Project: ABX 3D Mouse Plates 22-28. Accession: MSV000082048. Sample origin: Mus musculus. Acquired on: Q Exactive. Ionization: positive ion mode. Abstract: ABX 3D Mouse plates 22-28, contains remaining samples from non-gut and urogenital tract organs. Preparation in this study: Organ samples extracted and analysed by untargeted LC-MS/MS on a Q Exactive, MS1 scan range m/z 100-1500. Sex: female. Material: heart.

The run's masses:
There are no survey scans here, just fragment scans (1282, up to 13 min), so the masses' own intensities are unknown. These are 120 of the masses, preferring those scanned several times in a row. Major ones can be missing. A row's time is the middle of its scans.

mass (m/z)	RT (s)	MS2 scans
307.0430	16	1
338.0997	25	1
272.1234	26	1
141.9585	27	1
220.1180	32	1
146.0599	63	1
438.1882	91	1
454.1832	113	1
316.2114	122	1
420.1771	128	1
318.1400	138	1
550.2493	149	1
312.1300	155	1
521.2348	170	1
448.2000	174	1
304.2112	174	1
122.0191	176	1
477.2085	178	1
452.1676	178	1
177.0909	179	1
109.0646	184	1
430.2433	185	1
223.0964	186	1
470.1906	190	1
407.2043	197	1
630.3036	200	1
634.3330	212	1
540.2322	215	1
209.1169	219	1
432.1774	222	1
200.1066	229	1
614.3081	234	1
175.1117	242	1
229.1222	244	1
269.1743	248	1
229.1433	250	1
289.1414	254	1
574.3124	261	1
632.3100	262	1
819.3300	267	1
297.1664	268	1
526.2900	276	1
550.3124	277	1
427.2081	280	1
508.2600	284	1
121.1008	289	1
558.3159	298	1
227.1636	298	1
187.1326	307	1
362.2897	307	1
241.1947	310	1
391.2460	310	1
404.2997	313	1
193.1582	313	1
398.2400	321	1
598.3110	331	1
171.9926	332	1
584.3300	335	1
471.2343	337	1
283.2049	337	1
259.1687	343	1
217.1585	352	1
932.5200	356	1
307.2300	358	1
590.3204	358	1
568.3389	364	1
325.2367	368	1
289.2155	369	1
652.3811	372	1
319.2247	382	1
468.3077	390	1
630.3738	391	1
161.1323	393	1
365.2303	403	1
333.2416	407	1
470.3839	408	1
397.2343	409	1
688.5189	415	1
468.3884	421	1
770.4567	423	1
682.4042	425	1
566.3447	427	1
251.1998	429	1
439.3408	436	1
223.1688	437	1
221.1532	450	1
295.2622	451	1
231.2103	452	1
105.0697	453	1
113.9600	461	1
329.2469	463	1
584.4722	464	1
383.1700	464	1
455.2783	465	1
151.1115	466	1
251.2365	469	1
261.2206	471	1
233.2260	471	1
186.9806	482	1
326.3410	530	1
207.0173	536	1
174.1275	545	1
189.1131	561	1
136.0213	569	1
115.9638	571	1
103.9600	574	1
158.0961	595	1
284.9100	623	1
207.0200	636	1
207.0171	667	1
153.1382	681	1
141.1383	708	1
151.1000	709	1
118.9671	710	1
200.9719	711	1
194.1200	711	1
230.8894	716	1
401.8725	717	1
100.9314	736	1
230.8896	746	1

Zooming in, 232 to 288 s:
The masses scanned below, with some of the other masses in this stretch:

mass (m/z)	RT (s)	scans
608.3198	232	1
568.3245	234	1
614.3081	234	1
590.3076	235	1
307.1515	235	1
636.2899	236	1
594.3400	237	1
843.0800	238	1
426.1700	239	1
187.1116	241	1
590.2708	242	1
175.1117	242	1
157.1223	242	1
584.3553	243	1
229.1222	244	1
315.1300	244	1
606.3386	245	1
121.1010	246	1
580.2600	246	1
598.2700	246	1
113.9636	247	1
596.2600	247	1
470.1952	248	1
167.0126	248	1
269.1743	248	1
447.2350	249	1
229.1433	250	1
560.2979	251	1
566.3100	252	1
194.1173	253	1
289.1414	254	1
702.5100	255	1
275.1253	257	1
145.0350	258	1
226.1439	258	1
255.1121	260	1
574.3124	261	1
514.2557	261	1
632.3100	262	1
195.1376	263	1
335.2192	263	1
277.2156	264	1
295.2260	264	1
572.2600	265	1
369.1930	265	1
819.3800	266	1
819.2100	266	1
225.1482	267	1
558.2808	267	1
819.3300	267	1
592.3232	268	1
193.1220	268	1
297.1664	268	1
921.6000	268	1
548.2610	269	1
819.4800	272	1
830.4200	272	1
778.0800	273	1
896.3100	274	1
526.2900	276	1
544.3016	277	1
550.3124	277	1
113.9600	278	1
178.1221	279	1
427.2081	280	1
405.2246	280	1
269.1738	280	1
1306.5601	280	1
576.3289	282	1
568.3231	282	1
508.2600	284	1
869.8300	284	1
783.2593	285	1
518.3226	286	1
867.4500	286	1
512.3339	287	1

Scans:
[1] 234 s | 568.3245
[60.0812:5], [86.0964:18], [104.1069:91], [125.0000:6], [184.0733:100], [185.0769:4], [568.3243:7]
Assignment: Tentatively the lipid PC 18:1;O2 (C26H50NO10P, [M+H]+). (p = 0.84).
Peak formulas, by exact mass:
m/z 60.0812 C3H10N+
m/z 86.0964 C5H12N+
m/z 104.1069 C5H14NO+
m/z 125.0000 C2H6O4P+
m/z 184.0733 C5H15NO4P+
m/z 568.3243 C26H51NO10P+ (precursor)

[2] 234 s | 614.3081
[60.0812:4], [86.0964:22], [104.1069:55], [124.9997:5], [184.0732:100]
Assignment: Best ion formula, uncertain: C30H49NO10P+. (p = 0.90). Class: Glycerophospholipids.
Peak formulas, by exact mass:
m/z 60.0812 C3H10N+
m/z 86.0964 C5H12N+
m/z 104.1069 C5H14NO+
m/z 124.9997 C2H6O4P+
m/z 184.0732 C5H15NO4P+

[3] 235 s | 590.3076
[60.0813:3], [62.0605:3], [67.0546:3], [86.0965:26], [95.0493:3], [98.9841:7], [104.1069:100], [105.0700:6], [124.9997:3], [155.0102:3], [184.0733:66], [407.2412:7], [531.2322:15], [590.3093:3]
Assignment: Appears at about the same time as scan 1, and the two masses fit one molecule, C26H50NO10P, as [M+H]+ there and [M+Na]+ here. Without that clue: Best ion formula, uncertain: C28H49NO10P+. This scan alone may not settle the call. (p = 0.72).
Peak formulas, by exact mass:
m/z 86.0965 C5H12N+
m/z 98.9841 H4O4P+
m/z 104.1069 C5H14NO+
m/z 105.0700 C8H9+
m/z 184.0733 C5H15NO4P+
m/z 407.2412 C23H35O6+
m/z 590.3093 C28H49NO10P+ (precursor)

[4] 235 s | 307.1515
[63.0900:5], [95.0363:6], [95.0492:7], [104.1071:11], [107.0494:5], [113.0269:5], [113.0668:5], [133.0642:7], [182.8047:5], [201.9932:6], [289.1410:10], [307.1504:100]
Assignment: Best ion formula, uncertain: C15H24NaO5+. This scan alone may not settle the call.

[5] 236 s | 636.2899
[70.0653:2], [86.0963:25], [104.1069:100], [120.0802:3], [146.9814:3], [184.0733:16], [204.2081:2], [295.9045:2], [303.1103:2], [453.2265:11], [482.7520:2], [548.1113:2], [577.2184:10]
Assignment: Best ion formula, uncertain: C30H48NNaO10P+. (p = 0.87). Class: Glycerophospholipids. This ion alone may not settle the call.
Peak formulas, by exact mass:
m/z 86.0963 C5H12N+
m/z 104.1069 C5H14NO+
m/z 453.2265 C27H33O6+
m/z 577.2184 C27H39NaO10P+

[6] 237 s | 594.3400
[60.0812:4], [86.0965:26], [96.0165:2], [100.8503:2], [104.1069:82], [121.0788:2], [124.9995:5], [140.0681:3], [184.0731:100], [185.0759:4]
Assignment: Best ion formula, uncertain: C28H53NO10P+. This scan alone may not settle the call. (p = 0.72).
Peak formulas, by exact mass:
m/z 86.0965 C5H12N+
m/z 104.1069 C5H14NO+
m/z 124.9995 C2H6O4P+
m/z 184.0731 C5H15NO4P+

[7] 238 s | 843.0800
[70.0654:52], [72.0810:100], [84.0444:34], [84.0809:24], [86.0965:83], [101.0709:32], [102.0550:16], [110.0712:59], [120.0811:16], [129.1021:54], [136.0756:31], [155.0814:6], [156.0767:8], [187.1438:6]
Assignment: Small ions: 156.0767 C6H10N3O2+, 155.0814 C7H11N2O2+, 136.0756 C8H10NO+, 129.1021 C6H13N2O+, 120.0811 C8H10N+, 110.0712 C5H8N3+, 102.0550 C4H8NO2+, 101.0709 C4H9N2O+, 86.0965 C5H12N+, 84.0809 C5H10N+, 84.0444 C4H6NO+, 72.0810 C4H10N+, 70.0654 C4H8N+. Possible markers: 136.0756 (tyrosine immonium), 120.0811 (phenylalanine immonium), 110.0712 (histidine immonium).

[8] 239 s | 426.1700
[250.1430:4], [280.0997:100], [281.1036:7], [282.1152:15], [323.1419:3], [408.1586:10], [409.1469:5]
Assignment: Best ion formula, uncertain: C19H28N3O6S+. (p = 0.58).
Peak formulas, by exact mass:
m/z 250.1430 C14H20NO3+
m/z 280.0997 C14H18NO3S+
m/z 282.1152 C14H20NO3S+
m/z 408.1586 C19H26N3O5S+
Structure candidates for C19H27N3O6S [M+H]+, most likely first:
NC(CCC(=O)NC(CSCCCc1ccccc1)C(=O)NCC(=O)O)C(=O)O: 0.18
none of these: 0.82

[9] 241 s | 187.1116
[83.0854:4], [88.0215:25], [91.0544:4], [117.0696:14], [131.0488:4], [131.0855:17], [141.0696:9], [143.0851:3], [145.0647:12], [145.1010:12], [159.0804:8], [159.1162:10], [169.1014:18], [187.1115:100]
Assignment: The ion is C13H15O+. (p = 0.99).
Peak formulas, by exact mass:
m/z 83.0854 C6H11+
m/z 91.0544 C7H7+
m/z 117.0696 C9H9+
m/z 131.0488 C9H7O+
m/z 131.0855 C10H11+
m/z 141.0696 C11H9+
m/z 143.0851 C11H11+
m/z 145.0647 C10H9O+
m/z 145.1010 C11H13+
m/z 159.0804 C11H11O+
m/z 159.1162 C12H15+
m/z 169.1014 C13H13+
m/z 187.1115 C13H15O+ (precursor)

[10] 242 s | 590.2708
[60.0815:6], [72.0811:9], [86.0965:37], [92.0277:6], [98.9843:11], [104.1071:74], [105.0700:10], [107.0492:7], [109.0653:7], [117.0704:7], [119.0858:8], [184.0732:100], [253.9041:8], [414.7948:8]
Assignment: Small ions: 119.0858 C9H11+, 117.0704 C9H9+, 109.0653 C7H9O+, 107.0492 C7H7O+, 105.0700 C8H9+, 104.1071 C5H14NO+, 86.0965 C5H12N+, 72.0811 C4H10N+. Possible markers: 104.1071 (choline). Candidate ion formulas, none certain: C32H41NNaO8+ 0.36.

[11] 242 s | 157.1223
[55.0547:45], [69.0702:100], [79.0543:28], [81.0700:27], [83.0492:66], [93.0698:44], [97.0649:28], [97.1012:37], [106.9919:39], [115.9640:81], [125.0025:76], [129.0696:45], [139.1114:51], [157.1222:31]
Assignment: Ion C9H17O2+, likely [M+H]+ of C9H16O2; structure open. (p = 0.72).
Peak formulas, by exact mass:
m/z 55.0547 C4H7+
m/z 69.0702 C5H9+
m/z 79.0543 C6H7+
m/z 81.0700 C6H9+
m/z 83.0492 C5H7O+
m/z 93.0698 C7H9+
m/z 97.0649 C6H9O+
m/z 97.1012 C7H13+
m/z 139.1114 C9H15O+
m/z 157.1222 C9H17O2+ (precursor)
Structure candidates for C9H16O2 [M+H]+, most likely first:
Delta-nonalactone, CCCCC1CCCC(=O)O1: 0.10
none of these: 0.90

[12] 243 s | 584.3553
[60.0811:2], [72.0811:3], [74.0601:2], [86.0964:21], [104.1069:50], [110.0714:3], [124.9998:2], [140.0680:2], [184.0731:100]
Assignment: Small ions: 104.1069 C5H14NO+, 86.0964 C5H12N+. Possible markers: 104.1069 (choline). Candidate ion formulas, none certain: C32H51NNaO7+ 0.08.

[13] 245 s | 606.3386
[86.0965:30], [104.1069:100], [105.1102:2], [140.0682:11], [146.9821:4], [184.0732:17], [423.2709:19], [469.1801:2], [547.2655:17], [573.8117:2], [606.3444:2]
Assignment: Losses from the precursor: C3H9N to 547.2655. Small ions: 104.1069 C5H14NO+, 86.0965 C5H12N+. Possible markers: 104.1069 (choline). Candidate ion formulas, none certain: C34H49NNaO7+ 0.28.

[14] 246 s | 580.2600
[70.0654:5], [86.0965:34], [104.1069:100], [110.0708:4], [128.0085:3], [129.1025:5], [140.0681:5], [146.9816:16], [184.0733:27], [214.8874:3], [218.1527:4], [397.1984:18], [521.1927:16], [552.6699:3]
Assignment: Small ions: 104.1069 C5H14NO+, 86.0965 C5H12N+, 70.0654 C4H8N+. Possible markers: 104.1069 (choline).

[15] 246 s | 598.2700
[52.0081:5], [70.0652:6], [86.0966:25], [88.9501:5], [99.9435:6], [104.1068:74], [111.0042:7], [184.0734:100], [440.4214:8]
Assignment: Small ions: 104.1068 C5H14NO+, 86.0966 C5H12N+, 70.0652 C4H8N+. Possible markers: 104.1068 (choline).

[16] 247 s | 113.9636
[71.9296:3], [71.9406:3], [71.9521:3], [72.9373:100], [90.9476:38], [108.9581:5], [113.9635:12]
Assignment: Likely inorganic or metal-containing ion. (p = 0.80)

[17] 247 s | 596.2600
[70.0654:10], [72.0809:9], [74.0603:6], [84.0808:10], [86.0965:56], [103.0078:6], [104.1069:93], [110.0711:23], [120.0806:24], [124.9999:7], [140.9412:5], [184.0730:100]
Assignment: Small ions: 120.0806 C8H10N+, 110.0711 C5H8N3+, 104.1069 C5H14NO+, 86.0965 C5H12N+, 84.0808 C5H10N+, 74.0603 C3H8NO+, 72.0809 C4H10N+, 70.0654 C4H8N+. Possible markers: 120.0806 (phenylalanine immonium), 110.0711 (histidine immonium), 104.1069 (choline).

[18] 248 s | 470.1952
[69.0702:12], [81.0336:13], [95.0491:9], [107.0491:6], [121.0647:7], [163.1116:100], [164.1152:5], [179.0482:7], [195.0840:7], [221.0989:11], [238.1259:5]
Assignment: Small ions: 163.1116 C11H15O+, 121.0647 C8H9O+, 107.0491 C7H7O+, 95.0491 C6H7O+, 81.0336 C5H5O+, 69.0702 C5H9+. Candidate ion formulas, none certain: C21H32N3O7S+ 0.13.

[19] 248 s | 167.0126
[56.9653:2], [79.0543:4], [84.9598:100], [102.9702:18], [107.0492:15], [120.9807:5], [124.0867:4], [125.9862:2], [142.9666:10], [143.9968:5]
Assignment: Likely inorganic or metal-containing ion. (p = 0.80)

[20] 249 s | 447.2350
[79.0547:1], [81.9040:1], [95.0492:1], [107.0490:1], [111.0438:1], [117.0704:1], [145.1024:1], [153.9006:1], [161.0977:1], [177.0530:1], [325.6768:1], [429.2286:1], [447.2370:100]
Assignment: Best ion formula, uncertain: C23H36NaO7+. (p = 0.76).
Peak formulas, by exact mass:
m/z 79.0547 C6H7+
m/z 95.0492 C6H7O+
m/z 107.0490 C7H7O+
m/z 111.0438 C6H7O2+
m/z 117.0704 C9H9+
m/z 177.0530 C8H10NaO3+
m/z 447.2370 C23H36NaO7+ (precursor)

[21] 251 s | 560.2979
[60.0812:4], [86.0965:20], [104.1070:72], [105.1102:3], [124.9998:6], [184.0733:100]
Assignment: Candidate ion formulas, none certain: C27H47NO9P+ 0.68. Top candidate: [M+H]+ of C27H46NO9P. If C27H47NO9P+: assigned product ions: 184.0733 C5H15NO4P+, 124.9998 C2H6O4P+, 104.1070 C5H14NO+, 86.0965 C5H12N+, 60.0812 C3H10N+.

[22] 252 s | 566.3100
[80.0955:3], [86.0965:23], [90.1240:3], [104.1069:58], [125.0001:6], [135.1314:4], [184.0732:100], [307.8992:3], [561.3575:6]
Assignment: Best ion formula, uncertain: C26H49NO10P+. (p = 0.63).
Peak formulas, by exact mass:
m/z 86.0965 C5H12N+
m/z 104.1069 C5H14NO+
m/z 125.0001 C2H6O4P+
m/z 184.0732 C5H15NO4P+

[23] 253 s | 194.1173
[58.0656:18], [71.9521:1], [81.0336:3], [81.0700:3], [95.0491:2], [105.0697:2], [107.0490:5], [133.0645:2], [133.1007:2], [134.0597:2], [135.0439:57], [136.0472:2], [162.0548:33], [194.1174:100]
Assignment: [M]+ of C11H16NO2; best candidate, uncertain: (4-carboxyphenyl)methyl-trimethylazanium, C[N+](C)(C)Cc1ccc(C(=O)O)cc1. (p = 0.52).
Peak formulas, by exact mass:
m/z 58.0656 C3H8N+
m/z 81.0336 C5H5O+
m/z 81.0700 C6H9+
m/z 107.0490 C7H7O+
m/z 135.0439 C8H7O2+
m/z 194.1174 C11H16NO2+ (precursor)
Structure candidates for C11H16NO2 [M]+, most likely first:
(4-carboxyphenyl)methyl-trimethylazanium, C[N+](C)(C)Cc1ccc(C(=O)O)cc1: 0.52
(3-carboxyphenyl)methyl-trimethylazanium, C[N+](C)(C)Cc1cccc(C(=O)O)c1: 0.06
none of these: 0.42

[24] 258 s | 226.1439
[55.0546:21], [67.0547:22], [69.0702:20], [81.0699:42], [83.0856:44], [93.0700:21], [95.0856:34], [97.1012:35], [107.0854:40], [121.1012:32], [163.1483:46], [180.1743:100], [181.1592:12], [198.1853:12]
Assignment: Losses from the precursor: C5H7NO3 to 97.1012. Small ions: 163.1483 C12H19+, 121.1012 C9H13+, 107.0854 C8H11+, 97.1012 C7H13+, 95.0856 C7H11+, 93.0700 C7H9+, 83.0856 C6H11+, 81.0699 C6H9+, 69.0702 C5H9+, 67.0547 C5H7+, 55.0546 C4H7+.

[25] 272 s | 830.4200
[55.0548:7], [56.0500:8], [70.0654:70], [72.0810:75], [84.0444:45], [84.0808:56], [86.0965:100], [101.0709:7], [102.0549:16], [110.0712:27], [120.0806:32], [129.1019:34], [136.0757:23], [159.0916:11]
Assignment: Small ions: 159.0916 C10H11N2+, 136.0757 C8H10NO+, 129.1019 C6H13N2O+, 120.0806 C8H10N+, 110.0712 C5H8N3+, 102.0549 C4H8NO2+, 101.0709 C4H9N2O+, 86.0965 C5H12N+, 84.0808 C5H10N+, 84.0444 C4H6NO+, 72.0810 C4H10N+, 70.0654 C4H8N+, 56.0500 C3H6N+, 55.0548 C4H7+. Possible markers: 136.0757 (tyrosine immonium), 120.0806 (phenylalanine immonium), 110.0712 (histidine immonium).

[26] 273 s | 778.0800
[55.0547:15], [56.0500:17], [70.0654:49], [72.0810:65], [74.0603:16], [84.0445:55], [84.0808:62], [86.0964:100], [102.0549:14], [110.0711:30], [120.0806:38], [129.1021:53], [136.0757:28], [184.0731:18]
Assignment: Small ions: 136.0757 C8H10NO+, 129.1021 C6H13N2O+, 120.0806 C8H10N+, 110.0711 C5H8N3+, 102.0549 C4H8NO2+, 86.0964 C5H12N+, 84.0808 C5H10N+, 84.0445 C4H6NO+, 74.0603 C3H8NO+, 72.0810 C4H10N+, 70.0654 C4H8N+, 56.0500 C3H6N+, 55.0547 C4H7+. Possible markers: 136.0757 (tyrosine immonium), 120.0806 (phenylalanine immonium), 110.0711 (histidine immonium).

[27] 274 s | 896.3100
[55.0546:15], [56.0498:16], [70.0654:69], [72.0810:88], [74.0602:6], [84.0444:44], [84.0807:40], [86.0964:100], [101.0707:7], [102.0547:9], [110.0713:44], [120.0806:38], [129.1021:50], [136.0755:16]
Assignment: Small ions: 136.0755 C8H10NO+, 129.1021 C6H13N2O+, 120.0806 C8H10N+, 110.0713 C5H8N3+, 102.0547 C4H8NO2+, 101.0707 C4H9N2O+, 86.0964 C5H12N+, 84.0807 C5H10N+, 84.0444 C4H6NO+, 74.0602 C3H8NO+, 72.0810 C4H10N+, 70.0654 C4H8N+, 56.0498 C3H6N+, 55.0546 C4H7+. Possible markers: 136.0755 (tyrosine immonium), 120.0806 (phenylalanine immonium), 110.0713 (histidine immonium).

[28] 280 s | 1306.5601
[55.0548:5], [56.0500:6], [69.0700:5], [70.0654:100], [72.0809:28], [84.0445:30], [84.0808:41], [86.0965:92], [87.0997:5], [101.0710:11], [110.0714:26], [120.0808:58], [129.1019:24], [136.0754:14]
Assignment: Small ions: 136.0754 C8H10NO+, 129.1019 C6H13N2O+, 120.0808 C8H10N+, 110.0714 C5H8N3+, 101.0710 C4H9N2O+, 86.0965 C5H12N+, 84.0808 C5H10N+, 84.0445 C4H6NO+, 72.0809 C4H10N+, 70.0654 C4H8N+, 69.0700 C5H9+, 56.0500 C3H6N+. Possible markers: 120.0808 (phenylalanine immonium), 110.0714 (histidine immonium), 86.0965 (leucine or isoleucine immonium).

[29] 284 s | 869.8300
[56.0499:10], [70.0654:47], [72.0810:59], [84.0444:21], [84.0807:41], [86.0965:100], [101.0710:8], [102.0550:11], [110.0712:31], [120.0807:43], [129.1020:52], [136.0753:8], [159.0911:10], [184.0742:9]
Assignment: Small ions: 159.0911 C10H11N2+, 136.0753 C8H10NO+, 129.1020 C6H13N2O+, 120.0807 C8H10N+, 110.0712 C5H8N3+, 102.0550 C4H8NO2+, 101.0710 C4H9N2O+, 86.0965 C5H12N+, 84.0807 C5H10N+, 84.0444 C4H6NO+, 72.0810 C4H10N+, 70.0654 C4H8N+, 56.0499 C3H6N+. Possible markers: 120.0807 (phenylalanine immonium), 110.0712 (histidine immonium), 84.0807 (lysine or pipecolate immonium).

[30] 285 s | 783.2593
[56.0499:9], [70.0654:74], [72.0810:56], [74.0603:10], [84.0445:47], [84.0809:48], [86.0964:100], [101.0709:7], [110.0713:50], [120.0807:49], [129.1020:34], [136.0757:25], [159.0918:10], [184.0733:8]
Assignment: Small ions: 159.0918 C10H11N2+, 136.0757 C8H10NO+, 129.1020 C6H13N2O+, 120.0807 C8H10N+, 110.0713 C5H8N3+, 101.0709 C4H9N2O+, 86.0964 C5H12N+, 84.0809 C5H10N+, 84.0445 C4H6NO+, 74.0603 C3H8NO+, 72.0810 C4H10N+, 70.0654 C4H8N+, 56.0499 C3H6N+. Possible markers: 136.0757 (tyrosine immonium), 120.0807 (phenylalanine immonium), 110.0713 (histidine immonium).

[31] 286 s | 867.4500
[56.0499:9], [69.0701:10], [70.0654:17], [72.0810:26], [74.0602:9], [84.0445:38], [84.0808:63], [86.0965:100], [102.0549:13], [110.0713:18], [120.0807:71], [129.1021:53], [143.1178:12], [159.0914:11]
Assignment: Small ions: 159.0914 C10H11N2+, 143.1178 C7H15N2O+, 129.1021 C6H13N2O+, 120.0807 C8H10N+, 110.0713 C5H8N3+, 102.0549 C4H8NO2+, 86.0965 C5H12N+, 84.0808 C5H10N+, 84.0445 C4H6NO+, 74.0602 C3H8NO+, 72.0810 C4H10N+, 70.0654 C4H8N+, 69.0701 C5H9+, 56.0499 C3H6N+. Possible markers: 120.0807 (phenylalanine immonium), 110.0713 (histidine immonium), 84.0808 (lysine or pipecolate immonium).

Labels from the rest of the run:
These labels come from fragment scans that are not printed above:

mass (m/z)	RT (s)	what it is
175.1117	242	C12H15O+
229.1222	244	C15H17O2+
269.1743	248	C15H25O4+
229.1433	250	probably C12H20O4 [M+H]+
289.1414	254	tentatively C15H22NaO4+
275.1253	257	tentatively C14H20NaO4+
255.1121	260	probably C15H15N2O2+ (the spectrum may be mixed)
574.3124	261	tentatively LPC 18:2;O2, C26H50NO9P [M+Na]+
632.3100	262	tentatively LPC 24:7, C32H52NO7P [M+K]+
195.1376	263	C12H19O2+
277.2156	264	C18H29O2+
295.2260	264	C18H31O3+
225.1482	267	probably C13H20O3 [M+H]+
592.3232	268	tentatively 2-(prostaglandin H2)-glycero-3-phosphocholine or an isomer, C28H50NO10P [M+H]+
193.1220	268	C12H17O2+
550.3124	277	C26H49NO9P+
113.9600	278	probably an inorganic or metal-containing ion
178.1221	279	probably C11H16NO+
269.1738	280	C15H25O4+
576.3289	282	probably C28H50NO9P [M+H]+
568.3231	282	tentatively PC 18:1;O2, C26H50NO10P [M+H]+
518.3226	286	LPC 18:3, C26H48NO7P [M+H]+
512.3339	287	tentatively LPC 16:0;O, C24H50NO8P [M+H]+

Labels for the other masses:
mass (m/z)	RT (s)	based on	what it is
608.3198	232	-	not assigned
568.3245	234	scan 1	tentatively PC 18:1;O2, C26H50NO10P [M+H]+
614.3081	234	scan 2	tentatively C30H49NO10P+
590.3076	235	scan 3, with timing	tentatively C28H49NO10P+, though it may just be [M+Na]+ of the molecule that gives 568.3245 (tentatively PC 18:1;O2)
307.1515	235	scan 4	tentatively C15H24NaO5+
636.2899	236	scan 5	tentatively C30H48NNaO10P+
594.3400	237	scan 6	tentatively C28H53NO10P+
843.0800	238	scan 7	not assigned
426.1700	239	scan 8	tentatively C19H28N3O6S+
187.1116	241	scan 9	C13H15O+
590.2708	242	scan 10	not assigned
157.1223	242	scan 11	probably C9H16O2 [M+H]+
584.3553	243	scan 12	not assigned
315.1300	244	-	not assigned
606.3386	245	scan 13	not assigned
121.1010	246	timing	probably [M+H-2H2O]+ of the molecule that gives 157.1223 (C9H16O2)
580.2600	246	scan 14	not assigned
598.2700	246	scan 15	not assigned
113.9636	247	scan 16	probably an inorganic or metal-containing ion
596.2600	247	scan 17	not assigned
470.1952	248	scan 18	not assigned
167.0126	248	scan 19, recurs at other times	probably an inorganic or metal-containing ion (perhaps background, or a peak's tail)
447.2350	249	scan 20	tentatively C23H36NaO7+
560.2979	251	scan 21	not assigned
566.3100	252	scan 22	tentatively C26H49NO10P+
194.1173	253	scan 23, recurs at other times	tentatively (4-carboxyphenyl)methyl-trimethylazanium, C11H16NO2 [M]+, usually a lab contaminant (perhaps background, or a peak's tail)
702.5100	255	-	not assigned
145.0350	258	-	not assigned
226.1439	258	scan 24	not assigned
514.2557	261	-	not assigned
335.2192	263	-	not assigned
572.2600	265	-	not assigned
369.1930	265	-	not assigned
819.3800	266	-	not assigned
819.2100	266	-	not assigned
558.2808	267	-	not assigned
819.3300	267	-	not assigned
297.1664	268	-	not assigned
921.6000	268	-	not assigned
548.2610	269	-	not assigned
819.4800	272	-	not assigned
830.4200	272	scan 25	not assigned
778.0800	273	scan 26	not assigned
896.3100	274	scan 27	not assigned
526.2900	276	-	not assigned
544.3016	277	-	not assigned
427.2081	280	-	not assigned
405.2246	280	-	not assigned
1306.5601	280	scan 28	not assigned
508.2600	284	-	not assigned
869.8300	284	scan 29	not assigned
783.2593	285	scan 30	not assigned
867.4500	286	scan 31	not assigned

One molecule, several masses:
- At 242 s, 2 masses probably come from one molecule, C9H16O2: 157.1223 [M+H]+ and 121.1010 [M+H-2H2O]+.